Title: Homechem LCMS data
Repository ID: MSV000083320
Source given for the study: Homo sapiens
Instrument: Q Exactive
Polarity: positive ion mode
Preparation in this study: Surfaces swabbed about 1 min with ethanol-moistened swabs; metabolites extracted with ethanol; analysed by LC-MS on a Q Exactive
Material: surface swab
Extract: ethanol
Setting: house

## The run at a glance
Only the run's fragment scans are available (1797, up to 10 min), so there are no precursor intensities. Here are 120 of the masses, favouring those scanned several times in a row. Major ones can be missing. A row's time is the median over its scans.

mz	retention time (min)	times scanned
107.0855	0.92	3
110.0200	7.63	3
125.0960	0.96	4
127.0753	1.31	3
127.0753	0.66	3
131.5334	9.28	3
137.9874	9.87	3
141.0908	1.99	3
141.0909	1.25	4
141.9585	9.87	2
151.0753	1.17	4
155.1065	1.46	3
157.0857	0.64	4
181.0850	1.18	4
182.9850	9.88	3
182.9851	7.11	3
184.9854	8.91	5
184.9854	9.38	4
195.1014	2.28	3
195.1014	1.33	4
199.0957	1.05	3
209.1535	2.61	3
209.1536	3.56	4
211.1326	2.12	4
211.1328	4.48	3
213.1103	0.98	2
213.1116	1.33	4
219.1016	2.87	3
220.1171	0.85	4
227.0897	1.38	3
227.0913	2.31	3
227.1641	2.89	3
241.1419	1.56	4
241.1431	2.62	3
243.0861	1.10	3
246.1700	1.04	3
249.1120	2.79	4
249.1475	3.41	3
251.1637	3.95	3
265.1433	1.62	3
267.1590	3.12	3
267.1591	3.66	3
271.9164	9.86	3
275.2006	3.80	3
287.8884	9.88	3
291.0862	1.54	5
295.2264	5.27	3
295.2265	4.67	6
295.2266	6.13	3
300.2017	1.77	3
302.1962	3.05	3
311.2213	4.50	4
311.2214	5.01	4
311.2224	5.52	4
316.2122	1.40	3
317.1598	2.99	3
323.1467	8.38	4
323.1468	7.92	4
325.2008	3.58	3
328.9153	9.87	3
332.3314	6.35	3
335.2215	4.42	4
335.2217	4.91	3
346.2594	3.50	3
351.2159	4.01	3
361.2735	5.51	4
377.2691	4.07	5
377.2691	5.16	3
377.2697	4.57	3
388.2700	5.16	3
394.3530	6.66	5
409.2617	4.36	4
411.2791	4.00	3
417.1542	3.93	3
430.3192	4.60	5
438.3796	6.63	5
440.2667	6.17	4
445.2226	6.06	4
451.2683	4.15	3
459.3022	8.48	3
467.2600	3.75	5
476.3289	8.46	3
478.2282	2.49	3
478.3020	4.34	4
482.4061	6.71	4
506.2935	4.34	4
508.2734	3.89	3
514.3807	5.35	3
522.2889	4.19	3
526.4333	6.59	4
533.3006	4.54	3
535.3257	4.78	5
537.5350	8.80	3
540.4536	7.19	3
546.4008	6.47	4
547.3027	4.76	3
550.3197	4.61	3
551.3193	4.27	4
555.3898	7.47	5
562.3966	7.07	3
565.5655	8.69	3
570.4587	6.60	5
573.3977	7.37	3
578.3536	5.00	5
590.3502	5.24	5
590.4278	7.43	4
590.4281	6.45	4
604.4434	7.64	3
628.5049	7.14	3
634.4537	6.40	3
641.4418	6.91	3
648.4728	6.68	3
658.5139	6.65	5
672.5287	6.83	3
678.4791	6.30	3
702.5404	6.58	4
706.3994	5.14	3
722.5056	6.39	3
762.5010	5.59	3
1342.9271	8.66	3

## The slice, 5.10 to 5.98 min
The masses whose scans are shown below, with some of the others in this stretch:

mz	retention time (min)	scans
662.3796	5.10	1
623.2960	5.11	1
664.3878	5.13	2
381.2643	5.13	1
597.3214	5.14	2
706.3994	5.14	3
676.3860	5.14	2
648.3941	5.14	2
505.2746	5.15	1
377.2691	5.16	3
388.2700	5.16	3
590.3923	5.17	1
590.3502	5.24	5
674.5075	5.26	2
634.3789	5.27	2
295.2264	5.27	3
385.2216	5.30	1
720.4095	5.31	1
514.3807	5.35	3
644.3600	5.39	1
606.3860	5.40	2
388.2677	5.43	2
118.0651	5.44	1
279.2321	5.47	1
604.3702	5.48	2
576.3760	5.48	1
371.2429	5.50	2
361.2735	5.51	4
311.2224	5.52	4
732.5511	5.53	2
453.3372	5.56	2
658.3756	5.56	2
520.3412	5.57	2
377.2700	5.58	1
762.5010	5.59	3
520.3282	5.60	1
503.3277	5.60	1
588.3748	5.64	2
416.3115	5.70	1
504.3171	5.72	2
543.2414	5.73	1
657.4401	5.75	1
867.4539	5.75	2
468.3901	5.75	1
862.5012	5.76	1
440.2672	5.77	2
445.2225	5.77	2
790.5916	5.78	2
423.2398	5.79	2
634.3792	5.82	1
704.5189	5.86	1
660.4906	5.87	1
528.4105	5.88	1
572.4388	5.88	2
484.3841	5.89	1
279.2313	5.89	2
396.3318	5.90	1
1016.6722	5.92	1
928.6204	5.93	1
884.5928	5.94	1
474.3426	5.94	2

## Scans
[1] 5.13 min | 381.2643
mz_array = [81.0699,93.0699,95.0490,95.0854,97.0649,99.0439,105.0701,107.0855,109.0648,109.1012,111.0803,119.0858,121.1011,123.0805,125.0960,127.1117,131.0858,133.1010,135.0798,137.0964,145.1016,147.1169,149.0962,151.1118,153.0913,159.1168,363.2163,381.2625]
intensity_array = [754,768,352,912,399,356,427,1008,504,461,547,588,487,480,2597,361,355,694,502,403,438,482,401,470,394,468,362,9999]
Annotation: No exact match. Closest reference: Sterebin A, CC(=O)C=CC1C(C)(O)C(O)C(O)C2C(C)(C)CCCC21C ([M+H]+ 311.2217), shifted by +70.0419 (+C4H6O). That gives C22H36O5 ([M+H]+). The link is tentative.
Peaks:
381.2625 C22H37O5+ precursor
159.1168 C12H15+
153.0913 C9H13O2+
151.1118 C10H15O+
149.0962 C10H13O+
147.1169 C11H15+
145.1016 C11H13+
137.0964 C9H13O+
133.1010 C10H13+
131.0858 C10H11+
127.1117 C8H15O+
119.0858 C9H11+
111.0803 C7H11O+
109.1012 C8H13+
109.0648 C7H9O+
107.0855 C8H11+
105.0701 C8H9+
99.0439 C5H7O2+
97.0649 C6H9O+
95.0854 C7H11+
95.0490 C6H7O+
93.0699 C7H9+
81.0699 C6H9+

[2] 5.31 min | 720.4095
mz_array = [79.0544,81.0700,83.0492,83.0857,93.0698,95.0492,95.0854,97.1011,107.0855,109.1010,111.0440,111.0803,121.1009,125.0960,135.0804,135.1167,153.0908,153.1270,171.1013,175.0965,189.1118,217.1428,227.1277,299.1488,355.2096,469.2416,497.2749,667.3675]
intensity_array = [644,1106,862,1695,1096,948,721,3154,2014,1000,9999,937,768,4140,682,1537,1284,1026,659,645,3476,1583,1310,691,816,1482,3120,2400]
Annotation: Candidate ion formulas, none certain: C35H63NO12P+, score 0.54; C42H58NO9+, score 0.18. If C35H63NO12P+: fragments: 497.2749 C26H41O9+, 469.2416 C24H37O9+, 299.1488 C15H23O6+, 227.1277 C12H19O4+, 217.1428 C11H21O4+, 189.1118 C9H17O4+, 175.0965 C8H15O4+, 171.1013 C9H15O3+, 153.1270 C10H17O+, 153.0908 C9H13O2+, 135.1167 C10H15+, 111.0803 C7H11O+, 111.0440 C6H7O2+, 109.1010 C8H13+, 107.0855 C8H11+, 97.1011 C7H13+, 95.0854 C7H11+, 95.0492 C6H7O+, 93.0698 C7H9+, 83.0857 C6H11+, 83.0492 C5H7O+, 81.0700 C6H9+, 79.0544 C6H7+.

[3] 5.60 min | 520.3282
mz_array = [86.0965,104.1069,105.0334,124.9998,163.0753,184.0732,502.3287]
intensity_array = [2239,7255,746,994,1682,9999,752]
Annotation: Low-mass fragments fit 104.1069 C5H14NO+, 86.0965 C5H12N+. Candidate ion formulas, none certain: C29H46NO7+, score 0.26.

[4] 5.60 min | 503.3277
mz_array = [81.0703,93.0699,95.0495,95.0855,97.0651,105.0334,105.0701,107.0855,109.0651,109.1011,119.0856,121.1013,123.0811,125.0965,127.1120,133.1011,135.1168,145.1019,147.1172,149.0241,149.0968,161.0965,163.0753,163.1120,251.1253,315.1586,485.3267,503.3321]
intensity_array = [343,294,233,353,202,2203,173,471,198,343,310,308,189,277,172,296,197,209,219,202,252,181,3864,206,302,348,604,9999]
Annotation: Low-mass fragments fit 163.1120 C11H15O+, 147.1172 C11H15+, 135.1168 C10H15+, 133.1011 C10H13+, 119.0856 C9H11+, 109.1011 C8H13+, 109.0651 C7H9O+, 107.0855 C8H11+, 97.0651 C6H9O+, 95.0855 C7H11+, 95.0495 C6H7O+, 93.0699 C7H9+, 81.0703 C6H9+.

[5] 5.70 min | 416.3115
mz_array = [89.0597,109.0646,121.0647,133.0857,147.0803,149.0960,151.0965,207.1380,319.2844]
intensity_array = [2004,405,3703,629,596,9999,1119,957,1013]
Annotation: Low-mass fragments fit 149.0960 C10H13O+, 133.0857 C6H13O3+, 121.0647 C8H9O+, 89.0597 C4H9O2+. Candidate ion formulas, none certain: C21H42N3O5+, score 0.45.

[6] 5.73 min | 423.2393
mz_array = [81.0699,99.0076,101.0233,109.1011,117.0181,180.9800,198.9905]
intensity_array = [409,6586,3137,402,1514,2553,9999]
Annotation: [M+H]+ of C20H38O7S; a weak lead is Docusate, CCCCC(CC)COC(=O)CC(C(=O)OCC(CC)CCCC)S(=O)(=O)O or something close to it. (p = 0.55).
Peaks:
198.9905 C4H7O7S+
180.9800 C4H5O6S+
117.0181 C4H5O4+
109.1011 C8H13+
101.0233 C4H5O3+
99.0076 C4H3O3+
81.0699 C6H9+
Chance of each structure for C20H38O7S [M+H]+:
Docusate, CCCCC(CC)COC(=O)CC(C(=O)OCC(CC)CCCC)S(=O)(=O)O, p=0.28
1,4-di(octan-3-yloxy)-1,4-dioxobutane-2-sulfonic acid, CCCCCC(CC)OC(=O)CC(C(=O)OC(CC)CCCCC)S(=O)(=O)O, p=0.04
CC(C)CCCC(C)OC(=O)CC(C(=O)OC(C)CCCC(C)C)S(=O)(=O)O, p=0.04
1,4-dioctoxy-1,4-dioxobutane-2-sulfonic acid, CCCCCCCCOC(=O)CC(C(=O)OCCCCCCCC)S(=O)(=O)O, p=0.04
1,4-dioxo-1,4-bis(2-propylpentoxy)butane-2-sulfonic acid, CCCC(CCC)COC(=O)CC(C(=O)OCC(CCC)CCC)S(=O)(=O)O, p=0.03
something else, p=0.57

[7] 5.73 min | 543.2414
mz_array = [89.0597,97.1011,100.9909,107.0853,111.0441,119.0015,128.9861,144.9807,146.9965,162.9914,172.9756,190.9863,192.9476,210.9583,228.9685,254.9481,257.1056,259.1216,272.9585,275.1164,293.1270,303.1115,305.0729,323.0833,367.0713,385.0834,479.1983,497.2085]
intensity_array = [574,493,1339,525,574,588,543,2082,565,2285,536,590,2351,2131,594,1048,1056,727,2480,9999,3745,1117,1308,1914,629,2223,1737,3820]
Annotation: Low-mass fragments fit 111.0441 C6H7O2+, 107.0853 C8H11+, 89.0597 C4H9O2+.

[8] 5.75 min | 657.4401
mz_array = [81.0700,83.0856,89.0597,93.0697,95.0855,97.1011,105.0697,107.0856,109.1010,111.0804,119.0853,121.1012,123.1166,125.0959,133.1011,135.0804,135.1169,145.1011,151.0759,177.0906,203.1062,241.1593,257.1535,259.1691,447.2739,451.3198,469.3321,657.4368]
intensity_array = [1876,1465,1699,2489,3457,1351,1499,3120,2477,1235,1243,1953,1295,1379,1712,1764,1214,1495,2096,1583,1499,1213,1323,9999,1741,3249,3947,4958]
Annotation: Low-mass fragments fit 151.0759 C9H11O2+, 145.1011 C11H13+, 135.1169 C10H15+, 133.1011 C10H13+, 123.1166 C9H15+, 119.0853 C9H11+, 111.0804 C7H11O+, 109.1010 C8H13+, 107.0856 C8H11+, 105.0697 C8H9+, 97.1011 C7H13+, 95.0855 C7H11+, 93.0697 C7H9+, 89.0597 C4H9O2+, 83.0856 C6H11+, 81.0700 C6H9+.

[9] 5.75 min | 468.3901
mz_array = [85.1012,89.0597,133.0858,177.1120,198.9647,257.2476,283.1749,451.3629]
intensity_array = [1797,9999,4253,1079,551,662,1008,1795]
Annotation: Likely formula C24H50O7 ([M+NH4]+, ion C24H54NO7+). (p = 0.80).
Peaks:
451.3629 C24H51O7+ (loss of NH3)
283.1749 C12H27O7+
257.2476 C16H33O2+
85.1012 C6H13+
Chance of each structure for C24H50O7 [M+NH4]+:
Hexaethylene glycol monododecyl ether, CCCCCCCCCCCCOCCOCCOCCOCCOCCOCCO, p=0.38
CCCCCCCCCCC(C)OCCOCCOCCOCCOCCOCCO (in silico), p=0.05
something else, p=0.57

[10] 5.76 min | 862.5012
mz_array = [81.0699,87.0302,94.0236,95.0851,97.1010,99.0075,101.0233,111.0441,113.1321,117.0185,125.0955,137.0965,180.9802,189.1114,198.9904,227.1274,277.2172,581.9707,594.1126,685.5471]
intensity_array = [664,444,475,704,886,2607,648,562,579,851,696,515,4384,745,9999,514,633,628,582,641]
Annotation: Comes out with scan 6, and together they fit one molecule, C20H38O7S, as [M+H]+ there and [2M+NH4]+ here. [2M+NH4]+ of C20H38O7S; a weak lead is Docusate, CCCCC(CC)COC(=O)CC(C(=O)OCC(CC)CCCC)S(=O)(=O)O or something close to it. This ion alone may not settle the call. (p = 0.51).
Peaks:
277.2172 C18H29O2+
227.1274 C12H19O4+
198.9904 C4H7O7S+
189.1114 C9H17O4+
180.9802 C4H5O6S+
137.0965 C9H13O+
117.0185 C4H5O4+
113.1321 C8H17+
111.0441 C6H7O2+
101.0233 C4H5O3+
99.0075 C4H3O3+
97.1010 C7H13+
95.0851 C7H11+
81.0699 C6H9+

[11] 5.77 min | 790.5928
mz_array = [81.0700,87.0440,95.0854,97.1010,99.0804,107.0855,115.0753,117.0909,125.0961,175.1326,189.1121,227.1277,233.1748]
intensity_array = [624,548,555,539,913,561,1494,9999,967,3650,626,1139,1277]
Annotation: Tentatively CC(O)COC(C)COC(C)COC(C)COC(C)COC(C)COC(C)COC(C)COC(C)COC(C)COC(C)COC(C)COC(C)CO (C39H80O14, [M+NH4]+). (p = 0.70). Likely class: Organooxygen compounds. A better scan would help confirm this.
Peaks:
233.1748 C12H25O4+
227.1277 C12H19O4+
189.1121 C9H17O4+
175.1326 C9H19O3+
117.0909 C6H13O2+
115.0753 C6H11O2+
107.0855 C8H11+
99.0804 C6H11O+
97.1010 C7H13+
95.0854 C7H11+
87.0440 C4H7O2+
81.0700 C6H9+
Chance of each structure for C39H80O14 [M+NH4]+:
CC(O)COC(C)COC(C)COC(C)COC(C)COC(C)COC(C)COC(C)COC(C)COC(C)COC(C)COC(C)COC(C)CO, p=0.70
something else, p=0.30

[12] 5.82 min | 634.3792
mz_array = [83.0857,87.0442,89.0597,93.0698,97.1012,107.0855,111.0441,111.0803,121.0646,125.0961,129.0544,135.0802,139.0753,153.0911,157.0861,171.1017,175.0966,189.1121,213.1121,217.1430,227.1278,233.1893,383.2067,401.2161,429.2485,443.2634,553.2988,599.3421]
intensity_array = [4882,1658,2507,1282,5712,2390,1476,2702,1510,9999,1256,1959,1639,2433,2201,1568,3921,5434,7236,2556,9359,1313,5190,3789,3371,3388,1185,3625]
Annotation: Likely formula C31H52O12 ([M+NH4]+, ion C31H56NO12+). (p = 0.87).
Peaks:
599.3421 C31H51O11+ (loss of H2O + NH3)
553.2988 C29H45O10+
443.2634 C23H39O8+
429.2485 C22H37O8+
401.2161 C20H33O8+
383.2067 C20H31O7+
233.1893 C16H25O+
227.1278 C12H19O4+
217.1430 C11H21O4+
213.1121 C11H17O4+
189.1121 C9H17O4+
175.0966 C8H15O4+
171.1017 C9H15O3+
157.0861 C8H13O3+
153.0911 C9H13O2+
139.0753 C8H11O2+
129.0544 C6H9O3+
121.0646 C8H9O+
111.0803 C7H11O+
111.0441 C6H7O2+
107.0855 C8H11+
97.1012 C7H13+
93.0698 C7H9+
89.0597 C4H9O2+
87.0442 C4H7O2+
83.0857 C6H11+

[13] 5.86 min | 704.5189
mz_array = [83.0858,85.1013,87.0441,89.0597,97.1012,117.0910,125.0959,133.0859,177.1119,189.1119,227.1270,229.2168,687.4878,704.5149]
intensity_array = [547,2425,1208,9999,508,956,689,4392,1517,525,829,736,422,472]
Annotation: Likely formula C34H70O13 ([M+NH4]+, ion C34H74NO13+). A better scan would help confirm this. (p = 0.77).
Peaks:
704.5149 C34H74NO13+ precursor
687.4878 C34H71O13+ (loss of NH3)
229.2168 C14H29O2+
227.1270 C12H19O4+
189.1119 C9H17O4+
177.1119 C8H17O4+
133.0859 C6H13O3+
117.0910 C6H13O2+
97.1012 C7H13+
89.0597 C4H9O2+
87.0441 C4H7O2+
85.1013 C6H13+
83.0858 C6H11+
Chance of each structure for C34H70O13 [M+NH4]+:
CCCCCCCCCCOCCOCCOCCOCCOCCOCCOCCOCCOCCOCCOCCOCCO, p=0.38
something else, p=0.62

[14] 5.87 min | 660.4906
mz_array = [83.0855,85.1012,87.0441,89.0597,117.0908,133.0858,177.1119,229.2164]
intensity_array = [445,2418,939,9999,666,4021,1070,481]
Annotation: [M+NH4]+ of C32H66O12; a weak lead is CCCCCCCCCCOCCOCCOCCOCCOCCOCCOCCOCCOCCOCCOCCO or something close to it. (p = 0.58).
Peaks:
229.2164 C14H29O2+
177.1119 C8H17O4+
133.0858 C6H13O3+
117.0908 C6H13O2+
89.0597 C4H9O2+
87.0441 C4H7O2+
85.1012 C6H13+
83.0855 C6H11+

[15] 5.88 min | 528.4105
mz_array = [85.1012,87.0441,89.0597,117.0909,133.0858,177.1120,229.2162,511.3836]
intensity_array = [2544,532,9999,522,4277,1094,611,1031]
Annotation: [M+NH4]+ of C26H54O9; probably CCCCCCCCCCOCCOCCOCCOCCOCCOCCOCCOCCO or a near isomer. (p = 0.70). Likely class: Organooxygen compounds.
Peaks:
511.3836 C26H55O9+ (loss of NH3)
229.2162 C14H29O2+
177.1120 C8H17O4+
133.0858 C6H13O3+
117.0909 C6H13O2+
89.0597 C4H9O2+
87.0441 C4H7O2+
85.1012 C6H13+

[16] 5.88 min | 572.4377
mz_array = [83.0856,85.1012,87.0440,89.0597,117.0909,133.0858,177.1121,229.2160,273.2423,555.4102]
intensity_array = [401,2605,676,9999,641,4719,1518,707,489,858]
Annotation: [M+NH4]+ of C28H58O10; a weak lead is CCCCCCCCCCOCCOCCOCCOCCOCCOCCOCCOCCOCCO or something close to it. (p = 0.52).
Peaks:
555.4102 C28H59O10+ (loss of NH3)
273.2423 C16H33O3+
229.2160 C14H29O2+
177.1121 C8H17O4+
133.0858 C6H13O3+
117.0909 C6H13O2+
89.0597 C4H9O2+
87.0440 C4H7O2+
85.1012 C6H13+
83.0856 C6H11+

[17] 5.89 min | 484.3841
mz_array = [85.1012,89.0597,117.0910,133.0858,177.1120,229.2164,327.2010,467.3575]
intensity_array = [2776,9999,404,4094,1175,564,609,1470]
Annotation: [M+NH4]+ of C24H50O8; a weak lead is CCCCCCCCCCOCCOCCOCCOCCOCCOCCOCCO or something close to it. (p = 0.66).
Peaks:
467.3575 C24H51O8+ (loss of NH3)
327.2010 C14H31O8+
229.2164 C14H29O2+
177.1120 C8H17O4+
133.0858 C6H13O3+
117.0910 C6H13O2+
89.0597 C4H9O2+
85.1012 C6H13+

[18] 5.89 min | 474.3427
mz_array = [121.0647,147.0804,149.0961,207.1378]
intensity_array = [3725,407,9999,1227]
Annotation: Candidate ion formulas, none certain: C25H48NO7+, score 0.87. If C25H48NO7+: assigned product ions: 207.1378 C13H19O2+, 149.0961 C10H13O+, 147.0804 C10H11O+, 121.0647 C8H9O+.

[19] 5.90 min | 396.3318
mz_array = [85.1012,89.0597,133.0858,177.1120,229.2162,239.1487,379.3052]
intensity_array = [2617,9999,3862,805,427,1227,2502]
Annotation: [M+NH4]+ of C20H42O6; a weak lead is 2-[2-[2-[2-(2-decoxyethoxy)ethoxy]ethoxy]ethoxy]ethanol, CCCCCCCCCCOCCOCCOCCOCCOCCO or something close to it. (p = 0.52). Likely class: Organooxygen compounds.
Peaks:
379.3052 C20H43O6+ (loss of NH3)
239.1487 C10H23O6+
177.1120 C8H17O4+
133.0858 C6H13O3+
89.0597 C4H9O2+
85.1012 C6H13+

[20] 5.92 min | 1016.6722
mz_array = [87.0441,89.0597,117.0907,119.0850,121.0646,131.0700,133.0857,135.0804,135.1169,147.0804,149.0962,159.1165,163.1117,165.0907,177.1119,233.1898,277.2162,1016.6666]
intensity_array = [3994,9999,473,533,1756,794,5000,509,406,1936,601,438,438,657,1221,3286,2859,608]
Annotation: Likely formula C50H94O19 ([M+NH4]+, ion C50H98NO19+). (p = 0.89).
Peaks:
1016.6666 C50H98NO19+ precursor
277.2162 C18H29O2+
233.1898 C16H25O+
177.1119 C8H17O4+
165.0907 C10H13O2+
163.1117 C11H15O+
159.1165 C12H15+
149.0962 C10H13O+
147.0804 C10H11O+
135.1169 C10H15+
133.0857 C6H13O3+
131.0700 C6H11O3+
121.0646 C8H9O+
119.0850 C9H11+
117.0907 C6H13O2+
89.0597 C4H9O2+
87.0441 C4H7O2+
Chance of each structure for C50H94O19 [M+NH4]+:
CC(C)(C)CC(C)(C)c1ccc(OCCOCCOCCOCCOCCOCCOCCOCCOCCOCCOCCOCCOCCOCCOCCOCCOCCOCCO)cc1, p=0.48
CCCCCCCCc1ccc(OCCOCCOCCOCCOCCOCCOCCOCCOCCOCCOCCOCCOCCOCCOCCOCCOCCOCCO)cc1, p=0.21
something else, p=0.31

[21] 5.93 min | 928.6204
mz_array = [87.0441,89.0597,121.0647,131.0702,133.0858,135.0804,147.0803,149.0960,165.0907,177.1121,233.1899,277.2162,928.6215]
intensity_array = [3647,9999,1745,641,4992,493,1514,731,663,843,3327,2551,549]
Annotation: [M+NH4]+ of C46H86O17; a weak lead is CC(C)(C)CC(C)(C)c1ccc(OCCOCCOCCOCCOCCOCCOCCOCCOCCOCCOCCOCCOCCOCCOCCOCCO)cc1 or something close to it. (p = 0.51).
Peaks:
928.6215 C46H90NO17+ precursor
277.2162 C18H29O2+
233.1899 C16H25O+
177.1121 C8H17O4+
165.0907 C10H13O2+
149.0960 C10H13O+
147.0803 C10H11O+
133.0858 C6H13O3+
131.0702 C6H11O3+
121.0647 C8H9O+
89.0597 C4H9O2+
87.0441 C4H7O2+
Chance of each structure for C46H86O17 [M+NH4]+:
CC(C)(C)CC(C)(C)c1ccc(OCCOCCOCCOCCOCCOCCOCCOCCOCCOCCOCCOCCOCCOCCOCCOCCO)cc1, p=0.32
CCCCCCCCc1ccc(OCCOCCOCCOCCOCCOCCOCCOCCOCCOCCOCCOCCOCCOCCOCCOCCO)cc1, p=0.14
something else, p=0.54

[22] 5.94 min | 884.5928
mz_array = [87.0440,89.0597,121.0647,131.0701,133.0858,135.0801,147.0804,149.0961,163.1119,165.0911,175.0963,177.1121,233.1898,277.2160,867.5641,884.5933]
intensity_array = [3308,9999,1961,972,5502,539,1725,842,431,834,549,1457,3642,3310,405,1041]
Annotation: Tentatively CC(C)(C)CC(C)(C)c1ccc(OCCOCCOCCOCCOCCOCCOCCOCCOCCOCCOCCOCCOCCOCCOCCO)cc1 (C44H82O16, [M+NH4]+). (p = 0.56).
Peaks:
884.5933 C44H86NO16+ precursor
867.5641 C44H83O16+ (loss of NH3)
277.2160 C18H29O2+
233.1898 C16H25O+
177.1121 C8H17O4+
175.0963 C8H15O4+
165.0911 C10H13O2+
163.1119 C11H15O+
149.0961 C10H13O+
147.0804 C10H11O+
133.0858 C6H13O3+
131.0701 C6H11O3+
121.0647 C8H9O+
89.0597 C4H9O2+
87.0440 C4H7O2+
Chance of each structure for C44H82O16 [M+NH4]+:
CC(C)(C)CC(C)(C)c1ccc(OCCOCCOCCOCCOCCOCCOCCOCCOCCOCCOCCOCCOCCOCCOCCO)cc1, p=0.56
something else, p=0.44

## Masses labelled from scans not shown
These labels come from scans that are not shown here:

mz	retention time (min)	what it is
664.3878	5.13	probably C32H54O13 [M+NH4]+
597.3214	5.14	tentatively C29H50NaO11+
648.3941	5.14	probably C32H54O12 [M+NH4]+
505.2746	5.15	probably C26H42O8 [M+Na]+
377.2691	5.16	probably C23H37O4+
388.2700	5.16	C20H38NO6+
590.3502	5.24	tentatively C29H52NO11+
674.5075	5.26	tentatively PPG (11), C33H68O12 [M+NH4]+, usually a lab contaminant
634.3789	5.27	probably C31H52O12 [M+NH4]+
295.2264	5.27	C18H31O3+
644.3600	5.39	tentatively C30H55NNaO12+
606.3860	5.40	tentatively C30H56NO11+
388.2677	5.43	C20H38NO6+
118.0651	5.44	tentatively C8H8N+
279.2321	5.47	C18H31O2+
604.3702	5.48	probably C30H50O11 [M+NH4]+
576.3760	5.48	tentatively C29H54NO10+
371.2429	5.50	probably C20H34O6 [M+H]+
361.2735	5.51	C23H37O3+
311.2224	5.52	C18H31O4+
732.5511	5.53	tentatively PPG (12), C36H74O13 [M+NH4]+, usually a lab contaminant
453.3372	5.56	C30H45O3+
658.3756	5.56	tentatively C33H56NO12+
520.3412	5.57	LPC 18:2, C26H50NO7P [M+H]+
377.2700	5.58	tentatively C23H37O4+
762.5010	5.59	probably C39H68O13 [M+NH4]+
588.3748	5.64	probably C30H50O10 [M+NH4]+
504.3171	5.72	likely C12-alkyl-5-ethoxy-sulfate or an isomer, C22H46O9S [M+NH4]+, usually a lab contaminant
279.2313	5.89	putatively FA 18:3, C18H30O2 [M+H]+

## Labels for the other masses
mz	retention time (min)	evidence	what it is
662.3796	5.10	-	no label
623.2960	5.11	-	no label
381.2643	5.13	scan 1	probably C22H36O5 [M+H]+
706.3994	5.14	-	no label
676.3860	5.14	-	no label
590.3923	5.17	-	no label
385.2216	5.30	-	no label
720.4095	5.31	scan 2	no label
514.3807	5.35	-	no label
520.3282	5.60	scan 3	no label
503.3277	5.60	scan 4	no label
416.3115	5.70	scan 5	no label
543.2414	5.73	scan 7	no label
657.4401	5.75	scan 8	no label
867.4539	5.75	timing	probably [2M+Na]+ of the molecule that gives 423.2398 (tentatively Docusate or an isomer), usually a lab contaminant
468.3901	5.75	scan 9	probably C24H50O7 [M+NH4]+
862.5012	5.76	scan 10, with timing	probably [2M+NH4]+ of the molecule that gives 423.2398 (tentatively Docusate or an isomer), usually a lab contaminant
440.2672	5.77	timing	probably [M+NH4]+ of the molecule that gives 423.2398 (tentatively Docusate or an isomer), usually a lab contaminant
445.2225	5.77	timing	probably [M+Na]+ of the molecule that gives 423.2398 (tentatively Docusate or an isomer), usually a lab contaminant
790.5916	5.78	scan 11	tentatively CC(O)COC(C)COC(C)COC(C)COC(C)COC(C)COC(C)COC(C)COC(C)COC(C)COC(C)COC(C)COC(C)CO, C39H80O14 [M+NH4]+, usually a lab contaminant
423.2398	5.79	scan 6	tentatively Docusate or an isomer, C20H38O7S [M+H]+, usually a lab contaminant
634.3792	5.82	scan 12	probably C31H52O12 [M+NH4]+
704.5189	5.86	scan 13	probably C34H70O13 [M+NH4]+
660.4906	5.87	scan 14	tentatively CCCCCCCCCCOCCOCCOCCOCCOCCOCCOCCOCCOCCOCCOCCO or an isomer, C32H66O12 [M+NH4]+, usually a lab contaminant
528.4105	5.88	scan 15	likely CCCCCCCCCCOCCOCCOCCOCCOCCOCCOCCOCCO or an isomer, C26H54O9 [M+NH4]+, usually a lab contaminant
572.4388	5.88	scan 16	tentatively CCCCCCCCCCOCCOCCOCCOCCOCCOCCOCCOCCOCCO or an isomer, C28H58O10 [M+NH4]+, usually a lab contaminant
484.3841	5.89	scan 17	tentatively CCCCCCCCCCOCCOCCOCCOCCOCCOCCOCCO or an isomer, C24H50O8 [M+NH4]+, usually a lab contaminant
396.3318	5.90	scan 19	tentatively 2-[2-[2-[2-(2-decoxyethoxy)ethoxy]ethoxy]ethoxy]ethanol or an isomer, C20H42O6 [M+NH4]+, usually a lab contaminant
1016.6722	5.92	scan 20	probably C50H94O19 [M+NH4]+
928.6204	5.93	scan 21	tentatively CC(C)(C)CC(C)(C)c1ccc(OCCOCCOCCOCCOCCOCCOCCOCCOCCOCCOCCOCCOCCOCCOCCOCCO)cc1 or an isomer, C46H86O17 [M+NH4]+, usually a lab contaminant
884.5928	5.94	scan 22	tentatively CC(C)(C)CC(C)(C)c1ccc(OCCOCCOCCOCCOCCOCCOCCOCCOCCOCCOCCOCCOCCOCCOCCO)cc1, C44H82O16 [M+NH4]+, usually a lab contaminant
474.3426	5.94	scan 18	no label

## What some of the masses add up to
- At 5.79 min, 5 masses probably come from one molecule, tentatively Docusate or an isomer (C20H38O7S), usually a lab contaminant: 423.2398 [M+H]+, 445.2225 [M+Na]+, 440.2672 [M+NH4]+, 867.4539 [2M+Na]+ and 862.5012 [2M+NH4]+.